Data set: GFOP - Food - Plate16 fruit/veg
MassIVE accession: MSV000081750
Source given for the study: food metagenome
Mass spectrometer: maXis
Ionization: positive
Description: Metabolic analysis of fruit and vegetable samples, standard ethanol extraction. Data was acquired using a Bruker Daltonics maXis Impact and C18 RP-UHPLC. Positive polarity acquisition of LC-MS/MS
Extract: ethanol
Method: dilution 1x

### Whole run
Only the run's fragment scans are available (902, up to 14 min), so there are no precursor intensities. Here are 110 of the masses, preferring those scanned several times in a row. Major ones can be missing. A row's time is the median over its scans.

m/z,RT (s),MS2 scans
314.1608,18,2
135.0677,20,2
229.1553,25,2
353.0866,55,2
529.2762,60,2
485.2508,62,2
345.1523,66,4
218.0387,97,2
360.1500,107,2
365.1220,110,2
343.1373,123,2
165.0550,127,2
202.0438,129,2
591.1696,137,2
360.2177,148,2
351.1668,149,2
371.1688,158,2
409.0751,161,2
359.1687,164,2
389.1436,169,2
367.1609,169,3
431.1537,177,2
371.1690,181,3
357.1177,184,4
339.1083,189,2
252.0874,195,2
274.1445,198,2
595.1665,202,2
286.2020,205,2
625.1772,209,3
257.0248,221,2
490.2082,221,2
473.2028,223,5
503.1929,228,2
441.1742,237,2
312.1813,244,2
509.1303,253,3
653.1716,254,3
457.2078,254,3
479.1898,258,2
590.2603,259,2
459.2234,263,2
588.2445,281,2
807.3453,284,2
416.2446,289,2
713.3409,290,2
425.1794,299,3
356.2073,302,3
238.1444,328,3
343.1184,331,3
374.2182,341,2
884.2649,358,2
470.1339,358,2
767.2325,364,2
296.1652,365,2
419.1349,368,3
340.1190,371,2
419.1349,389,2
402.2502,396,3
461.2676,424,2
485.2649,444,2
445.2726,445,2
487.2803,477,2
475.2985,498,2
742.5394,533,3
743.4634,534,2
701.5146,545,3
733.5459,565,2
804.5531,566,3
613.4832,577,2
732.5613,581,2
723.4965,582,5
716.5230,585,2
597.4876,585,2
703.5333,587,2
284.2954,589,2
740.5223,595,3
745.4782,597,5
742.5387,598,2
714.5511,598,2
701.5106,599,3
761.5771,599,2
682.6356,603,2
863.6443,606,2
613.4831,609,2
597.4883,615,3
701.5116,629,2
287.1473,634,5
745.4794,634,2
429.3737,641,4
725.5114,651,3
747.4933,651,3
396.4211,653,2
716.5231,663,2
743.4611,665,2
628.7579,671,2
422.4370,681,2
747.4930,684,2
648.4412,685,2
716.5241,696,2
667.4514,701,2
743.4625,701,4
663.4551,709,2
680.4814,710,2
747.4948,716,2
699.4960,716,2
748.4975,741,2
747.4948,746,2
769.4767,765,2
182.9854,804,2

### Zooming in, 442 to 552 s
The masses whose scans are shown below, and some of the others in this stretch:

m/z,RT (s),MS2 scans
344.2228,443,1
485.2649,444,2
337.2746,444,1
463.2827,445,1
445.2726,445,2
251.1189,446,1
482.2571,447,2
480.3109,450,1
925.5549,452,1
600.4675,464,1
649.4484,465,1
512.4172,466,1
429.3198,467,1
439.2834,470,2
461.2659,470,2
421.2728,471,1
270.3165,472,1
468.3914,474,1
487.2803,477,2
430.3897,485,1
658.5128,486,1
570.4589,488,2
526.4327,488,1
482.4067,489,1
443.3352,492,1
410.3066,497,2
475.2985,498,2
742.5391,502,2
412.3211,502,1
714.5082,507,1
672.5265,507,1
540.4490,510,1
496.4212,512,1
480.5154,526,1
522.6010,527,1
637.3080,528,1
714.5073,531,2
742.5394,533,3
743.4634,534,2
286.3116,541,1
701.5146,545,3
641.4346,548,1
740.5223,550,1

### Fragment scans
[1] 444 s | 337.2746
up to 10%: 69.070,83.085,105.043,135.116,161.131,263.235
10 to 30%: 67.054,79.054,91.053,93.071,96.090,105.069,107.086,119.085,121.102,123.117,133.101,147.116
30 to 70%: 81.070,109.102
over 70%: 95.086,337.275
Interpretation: A weak lead: MG 18:2, C21H38O4, [M+H-H2O]+. Estimated probability 0.57.
Peaks: 67.054 = C5H7+ | 69.070 = C5H9+ | 79.054 = C6H7+ | 81.070 = C6H9+ | 83.085 = C6H11+ | 91.053 = C7H7+ | 93.071 = C7H9+ | 95.086 = C7H11+ | 105.069 = C8H9+ | 107.086 = C8H11+ | 109.102 = C8H13+ | 119.085 = C9H11+ | 121.102 = C9H13+ | 123.117 = C9H15+ | 133.101 = C10H13+ | 135.116 = C10H15+ | 147.116 = C11H15+ | 337.275 = C21H37O3+ (precursor)

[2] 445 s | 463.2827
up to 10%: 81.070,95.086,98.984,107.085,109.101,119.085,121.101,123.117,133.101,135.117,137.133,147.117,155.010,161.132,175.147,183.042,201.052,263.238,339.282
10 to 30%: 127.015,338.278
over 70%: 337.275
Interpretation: Tentatively CCCCCC=CCC=CCCCCCCCC(=O)OCC(O)COP(=O)(O)OCC or a related isomer (C23H43O7P, [M+H]+). Estimated probability 0.53. Class: Glycerophospholipids.
Structure candidates for C23H43O7P [M+H]+, most likely first: CCCCCC=CCC=CCCCCCCCC(=O)OCC(O)COP(=O)(O)OCC 0.41 | CCCCCC=CCC=CCCCCCCCC(=O)OC(CO)COP(=O)(O)OCC (in silico) 0.05 | not listed 0.54
Peaks: 95.086 = C7H11+ | 98.984 = H4O4P+ | 109.101 = C8H13+ | 123.117 = C9H15+ | 127.015 = C2H8O4P+ | 155.010 = C3H8O5P+ | 183.042 = C5H12O5P+ | 201.052 = C5H14O6P+ | 263.238 = C18H31O+ | 337.275 = C21H37O3+

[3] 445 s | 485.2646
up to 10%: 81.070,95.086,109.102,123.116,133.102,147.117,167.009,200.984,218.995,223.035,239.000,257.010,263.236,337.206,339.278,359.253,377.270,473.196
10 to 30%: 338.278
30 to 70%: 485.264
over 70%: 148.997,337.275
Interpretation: Appears at about the same time as scan 2, and together they fit one molecule, C23H43O7P, as [M+H]+ there and [M+Na]+ here. Tentatively CCCCCC=CCC=CCCCCCCCC(=O)OCC(O)COP(=O)(O)OCC or a related isomer (C23H43O7P, [M+Na]+). Estimated probability 0.52. Class: Glycerophospholipids.
Structure candidates for C23H43O7P [M+Na]+, most likely first: CCCCCC=CCC=CCCCCCCCC(=O)OCC(O)COP(=O)(O)OCC 0.35 | CCCCCC=CCC=CCCCCCCCC(=O)OCC(O)COP(=O)(OC)OC (in silico) 0.07 | not listed 0.58
Peaks: 95.086 = C7H11+ | 109.102 = C8H13+ | 123.116 = C9H15+ | 133.102 = C10H13+ | 148.997 = C2H7NaO4P+ | 167.009 = C2H9NaO5P+ | 223.035 = C5H13NaO6P+ | 337.275 = C21H37O3+ | 485.264 = C23H43NaO7P+ (precursor)

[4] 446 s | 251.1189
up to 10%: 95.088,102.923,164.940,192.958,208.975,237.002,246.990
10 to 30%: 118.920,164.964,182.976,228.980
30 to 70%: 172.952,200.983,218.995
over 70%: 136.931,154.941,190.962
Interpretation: Reads as inorganic or metal-containing ion. Estimated probability 0.80.

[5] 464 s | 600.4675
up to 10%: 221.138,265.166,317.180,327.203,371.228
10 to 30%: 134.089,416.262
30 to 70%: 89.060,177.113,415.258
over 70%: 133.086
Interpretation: [M+NH4]+ of C30H62O10; probably Polidocanol, CCCCCCCCCCCCOCCOCCOCCOCCOCCOCCOCCOCCOCCO or a near isomer. Estimated probability 0.73. Class: Organooxygen compounds.
Peaks: 89.060 = C4H9O2+ | 133.086 = C6H13O3+ | 221.138 = C10H21O5+ | 371.228 = C16H35O9+

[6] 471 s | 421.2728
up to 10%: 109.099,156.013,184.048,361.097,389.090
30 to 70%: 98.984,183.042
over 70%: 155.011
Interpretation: Ion formula probably C21H42O6P+. Another ion of the same compound would help confirm this. Estimated probability 0.51.
Peaks: 98.984 = H4O4P+ | 155.011 = C3H8O5P+ | 183.042 = C5H12O5P+

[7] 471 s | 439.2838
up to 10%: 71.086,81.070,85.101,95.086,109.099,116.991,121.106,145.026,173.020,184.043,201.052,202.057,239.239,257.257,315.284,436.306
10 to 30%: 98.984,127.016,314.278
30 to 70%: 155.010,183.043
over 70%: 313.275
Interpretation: Ion formula probably C21H44O7P+. Another ion of the same compound would help confirm this.

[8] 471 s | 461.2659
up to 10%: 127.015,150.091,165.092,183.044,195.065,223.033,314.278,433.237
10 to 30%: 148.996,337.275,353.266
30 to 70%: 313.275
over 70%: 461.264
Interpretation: Ion formula C21H43NaO7P+; adduct and structure open. Another ion of the same compound would help confirm this.

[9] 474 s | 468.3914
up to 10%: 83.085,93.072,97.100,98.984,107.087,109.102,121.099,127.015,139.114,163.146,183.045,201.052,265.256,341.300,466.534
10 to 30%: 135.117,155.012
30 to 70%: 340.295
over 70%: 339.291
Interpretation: Ion formula probably C24H54NO7+. This scan alone may not settle the call.

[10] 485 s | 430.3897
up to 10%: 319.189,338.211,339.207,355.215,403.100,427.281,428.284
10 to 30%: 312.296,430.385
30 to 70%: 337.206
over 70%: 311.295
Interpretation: Ion formula probably C25H52NO4+. Estimated probability 0.71.
Peaks: 311.295 = C20H39O2+ | 430.385 = C25H52NO4+ (precursor)

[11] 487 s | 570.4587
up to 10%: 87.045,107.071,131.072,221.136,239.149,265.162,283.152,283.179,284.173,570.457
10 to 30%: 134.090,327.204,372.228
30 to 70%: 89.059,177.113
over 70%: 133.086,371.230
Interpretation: Ion formula C29H64NO9+; adduct and structure open. This scan alone may not settle the call.

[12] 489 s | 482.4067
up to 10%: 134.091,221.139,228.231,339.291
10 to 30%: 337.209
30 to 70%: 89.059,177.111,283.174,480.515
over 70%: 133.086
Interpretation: Likely formula C25H52O7 ([M+NH4]+, ion C25H56NO7+). Estimated probability 0.85.
Structure candidates for C25H52O7 [M+NH4]+, most likely first: CCCCCCCCCCCCCOCCOCCOCCOCCOCCOCCO 0.24 | CCCCCCCCCCCC(C)OCCOCCOCCOCCOCCOCCO (in silico) 0.08 | not listed 0.68
Peaks: 228.231 = C14H30NO+ | 283.174 = C12H27O7+

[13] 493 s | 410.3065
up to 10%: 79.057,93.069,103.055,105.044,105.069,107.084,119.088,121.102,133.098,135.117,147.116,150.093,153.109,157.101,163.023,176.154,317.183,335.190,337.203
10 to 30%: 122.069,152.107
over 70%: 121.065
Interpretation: Ranked ion formulas (unconfirmed): C27H40NO2+ 0.62. If right, neutral C27H39NO2, [M+H]+. Under C27H40NO2+: fragments: 152.107 C9H14NO+, 135.117 C10H15+, 121.102 C9H13+, 121.065 C8H9O+. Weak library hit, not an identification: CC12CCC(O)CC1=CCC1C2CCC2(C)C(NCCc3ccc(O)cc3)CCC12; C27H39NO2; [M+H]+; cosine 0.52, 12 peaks.

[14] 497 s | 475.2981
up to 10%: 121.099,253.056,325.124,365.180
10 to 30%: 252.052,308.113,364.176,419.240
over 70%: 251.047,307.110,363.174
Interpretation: Ion formula probably C28H44O4P+. This scan alone may not settle the call. Estimated probability 0.79.
Structure candidates for C28H43O4P [M+H]+, most likely first: CC(C)(C)CC(C)(C)c1ccc(OP(=O)(O)Oc2ccc(C(C)(C)CC(C)(C)C)cc2)cc1 0.11 | bis(2,4-ditert-butylphenyl) hydrogen phosphate, CC(C)(C)c1ccc(OP(=O)(O)Oc2ccc(C(C)(C)C)cc2C(C)(C)C)c(C(C)(C)C)c1 0.04 | bis(4-tert-butylphenyl) 2-ethylhexyl phosphate, CCCCC(CC)COP(=O)(Oc1ccc(C(C)(C)C)cc1)Oc1ccc(C(C)(C)C)cc1 0.04 | 2-hexyldecyl diphenyl phosphate, CCCCCCCCC(CCCCCC)COP(=O)(Oc1ccccc1)Oc1ccccc1 0.03 | not listed 0.78
Peaks: 251.047 = C12H12O4P+ | 307.110 = C16H20O4P+

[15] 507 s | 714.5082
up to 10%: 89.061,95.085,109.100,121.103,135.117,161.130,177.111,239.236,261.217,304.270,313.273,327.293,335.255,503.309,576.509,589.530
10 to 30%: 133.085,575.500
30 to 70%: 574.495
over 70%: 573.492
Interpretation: Fragments with one fitting formula: 135.117 C10H15+, 95.085 C7H11+.

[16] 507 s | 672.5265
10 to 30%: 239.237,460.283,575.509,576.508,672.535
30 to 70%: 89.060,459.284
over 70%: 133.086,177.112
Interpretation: Fragments with one fitting formula: 133.086 C6H13O3+, 89.060 C4H9O2+. Often a marker: 133.086 (polyethylene glycol unit), 89.060 (polyethylene glycol unit); isomers are possible.

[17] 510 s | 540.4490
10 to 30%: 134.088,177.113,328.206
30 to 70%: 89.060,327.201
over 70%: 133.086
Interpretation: Tentatively CCCCCCCCCCCCCCOCCOCCOCCOCCOCCOCCOCCO or a related isomer (C28H58O8, [M+NH4]+). Estimated probability 0.59. Class: Organooxygen compounds.
Peaks: 327.201 = C14H31O8+

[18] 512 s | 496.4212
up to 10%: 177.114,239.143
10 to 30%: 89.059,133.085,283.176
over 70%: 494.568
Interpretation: Likely formula C26H54O7 ([M+NH4]+, ion C26H58NO7+). Some main peaks are unassigned, so the spectrum may be mixed.

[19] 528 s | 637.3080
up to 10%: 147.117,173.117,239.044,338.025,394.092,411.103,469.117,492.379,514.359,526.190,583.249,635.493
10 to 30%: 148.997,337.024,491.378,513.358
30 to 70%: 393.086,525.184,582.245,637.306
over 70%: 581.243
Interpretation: Ion formula probably C33H51O8P2+. Estimated probability 0.58.
Structure candidates for C33H50O8P2 [M+H]+, most likely first: CC(C)(C)c1ccc(OP2(=O)OCC3(CO2)COP(=O)(Oc2ccc(C(C)(C)C)cc2C(C)(C)C)OC3)c(C(C)(C)C)c1 0.47 | not listed 0.53
Peaks: 147.117 = C11H15+ | 239.044 = C4H17O7P2+ | 337.024 = C11H15O8P2+ | 393.086 = C15H23O8P2+ | 469.117 = C21H27O8P2+ | 513.358 = C32H49O5+ | 581.243 = C29H43O8P2+ (C4H8 lost) | 637.306 = C33H51O8P2+ (precursor)

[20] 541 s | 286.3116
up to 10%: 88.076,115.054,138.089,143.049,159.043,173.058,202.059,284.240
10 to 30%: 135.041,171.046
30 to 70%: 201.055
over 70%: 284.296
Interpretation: Ion formula probably C18H40NO+. The call may need more than this one scan.

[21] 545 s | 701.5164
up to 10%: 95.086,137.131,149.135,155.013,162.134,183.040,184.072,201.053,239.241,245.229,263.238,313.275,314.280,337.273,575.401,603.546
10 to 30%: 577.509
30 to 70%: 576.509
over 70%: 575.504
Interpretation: Tentatively 1-palmitoyl-2-linoleoyl-glycero-3-phosphoethanol, CCCCCC=CCC=CCCCCCCCC(=O)OC(COC(=O)CCCCCCCCCCCCCCC)COP(=O)(O)OCC or a related isomer (C39H73O8P, [M+H]+). Estimated probability 0.55. Class: Glycerophospholipids.
Peaks: 95.086 = C7H11+ | 201.053 = C5H14O6P+ | 337.273 = C21H37O3+ | 575.504 = C37H67O4+

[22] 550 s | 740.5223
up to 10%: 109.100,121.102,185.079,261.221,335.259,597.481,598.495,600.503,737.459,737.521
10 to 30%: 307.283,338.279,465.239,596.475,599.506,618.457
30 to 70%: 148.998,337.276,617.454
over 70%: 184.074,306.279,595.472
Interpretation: Ion formula probably C41H75NO8P+. Estimated probability 0.60. Class: Glycerophospholipids.
Peaks: 109.100 = C8H13+ | 184.074 = C5H15NO4P+ | 261.221 = C18H29O+ | 306.279 = C20H36NO+ | 337.276 = C24H35N+• | 595.472 = C39H63O4+ | 598.495 = C35H69NO4P+ | 617.454 = C34H66O7P+

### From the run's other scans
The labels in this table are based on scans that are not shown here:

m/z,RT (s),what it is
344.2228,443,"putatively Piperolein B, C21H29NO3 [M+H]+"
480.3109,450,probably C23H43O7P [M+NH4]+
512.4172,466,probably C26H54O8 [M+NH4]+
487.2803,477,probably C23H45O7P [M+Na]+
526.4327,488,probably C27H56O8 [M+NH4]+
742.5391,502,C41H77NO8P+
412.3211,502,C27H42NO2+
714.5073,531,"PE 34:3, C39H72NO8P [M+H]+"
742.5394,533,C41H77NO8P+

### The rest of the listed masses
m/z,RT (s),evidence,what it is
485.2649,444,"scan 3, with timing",probably [M+Na]+ of the molecule that gives 463.2827 (tentatively CCCCCC=CCC=CCCCCCCCC(=O)OCC(O)COP(=O)(O)OCC or an isomer)
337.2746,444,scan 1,"tentatively MG 18:2, C21H38O4 [M+H-H2O]+"
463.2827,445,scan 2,"tentatively CCCCCC=CCC=CCCCCCCCC(=O)OCC(O)COP(=O)(O)OCC or an isomer, C23H43O7P [M+H]+"
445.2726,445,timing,probably [M+H-H2O]+ of the molecule that gives 463.2827 (tentatively CCCCCC=CCC=CCCCCCCCC(=O)OCC(O)COP(=O)(O)OCC or an isomer)
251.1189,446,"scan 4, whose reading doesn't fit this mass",not assigned
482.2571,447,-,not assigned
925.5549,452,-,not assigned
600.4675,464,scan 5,"likely Polidocanol or an isomer, C30H62O10 [M+NH4]+, usually a lab contaminant"
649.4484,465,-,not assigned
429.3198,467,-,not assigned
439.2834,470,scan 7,tentatively C21H44O7P+
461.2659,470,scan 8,probably C21H43NaO7P+
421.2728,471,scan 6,tentatively C21H42O6P+
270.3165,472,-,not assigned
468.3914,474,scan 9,tentatively C24H54NO7+
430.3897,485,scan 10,tentatively C25H52NO4+
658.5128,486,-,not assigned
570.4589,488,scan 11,probably C29H64NO9+
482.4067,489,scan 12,probably C25H52O7 [M+NH4]+
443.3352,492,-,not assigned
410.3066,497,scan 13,not assigned
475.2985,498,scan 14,tentatively C28H44O4P+
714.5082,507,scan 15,not assigned
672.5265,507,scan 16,not assigned
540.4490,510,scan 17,"tentatively CCCCCCCCCCCCCCOCCOCCOCCOCCOCCOCCOCCO or an isomer, C28H58O8 [M+NH4]+, usually a lab contaminant"
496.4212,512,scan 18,probably C26H54O7 [M+NH4]+ (the spectrum may be mixed)
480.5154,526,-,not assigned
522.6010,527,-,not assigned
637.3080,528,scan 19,tentatively C33H51O8P2+
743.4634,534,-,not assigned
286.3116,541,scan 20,tentatively C18H40NO+
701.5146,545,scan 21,"tentatively 1-palmitoyl-2-linoleoyl-glycero-3-phosphoethanol or an isomer, C39H73O8P [M+H]+"
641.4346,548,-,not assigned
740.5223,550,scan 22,tentatively C41H75NO8P+

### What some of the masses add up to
- At 445 s, 3 masses probably come from one molecule, tentatively CCCCCC=CCC=CCCCCCCCC(=O)OCC(O)COP(=O)(O)OCC or an isomer (C23H43O7P): 463.2827 [M+H]+, 485.2649 [M+Na]+ and 445.2726 [M+H-H2O]+.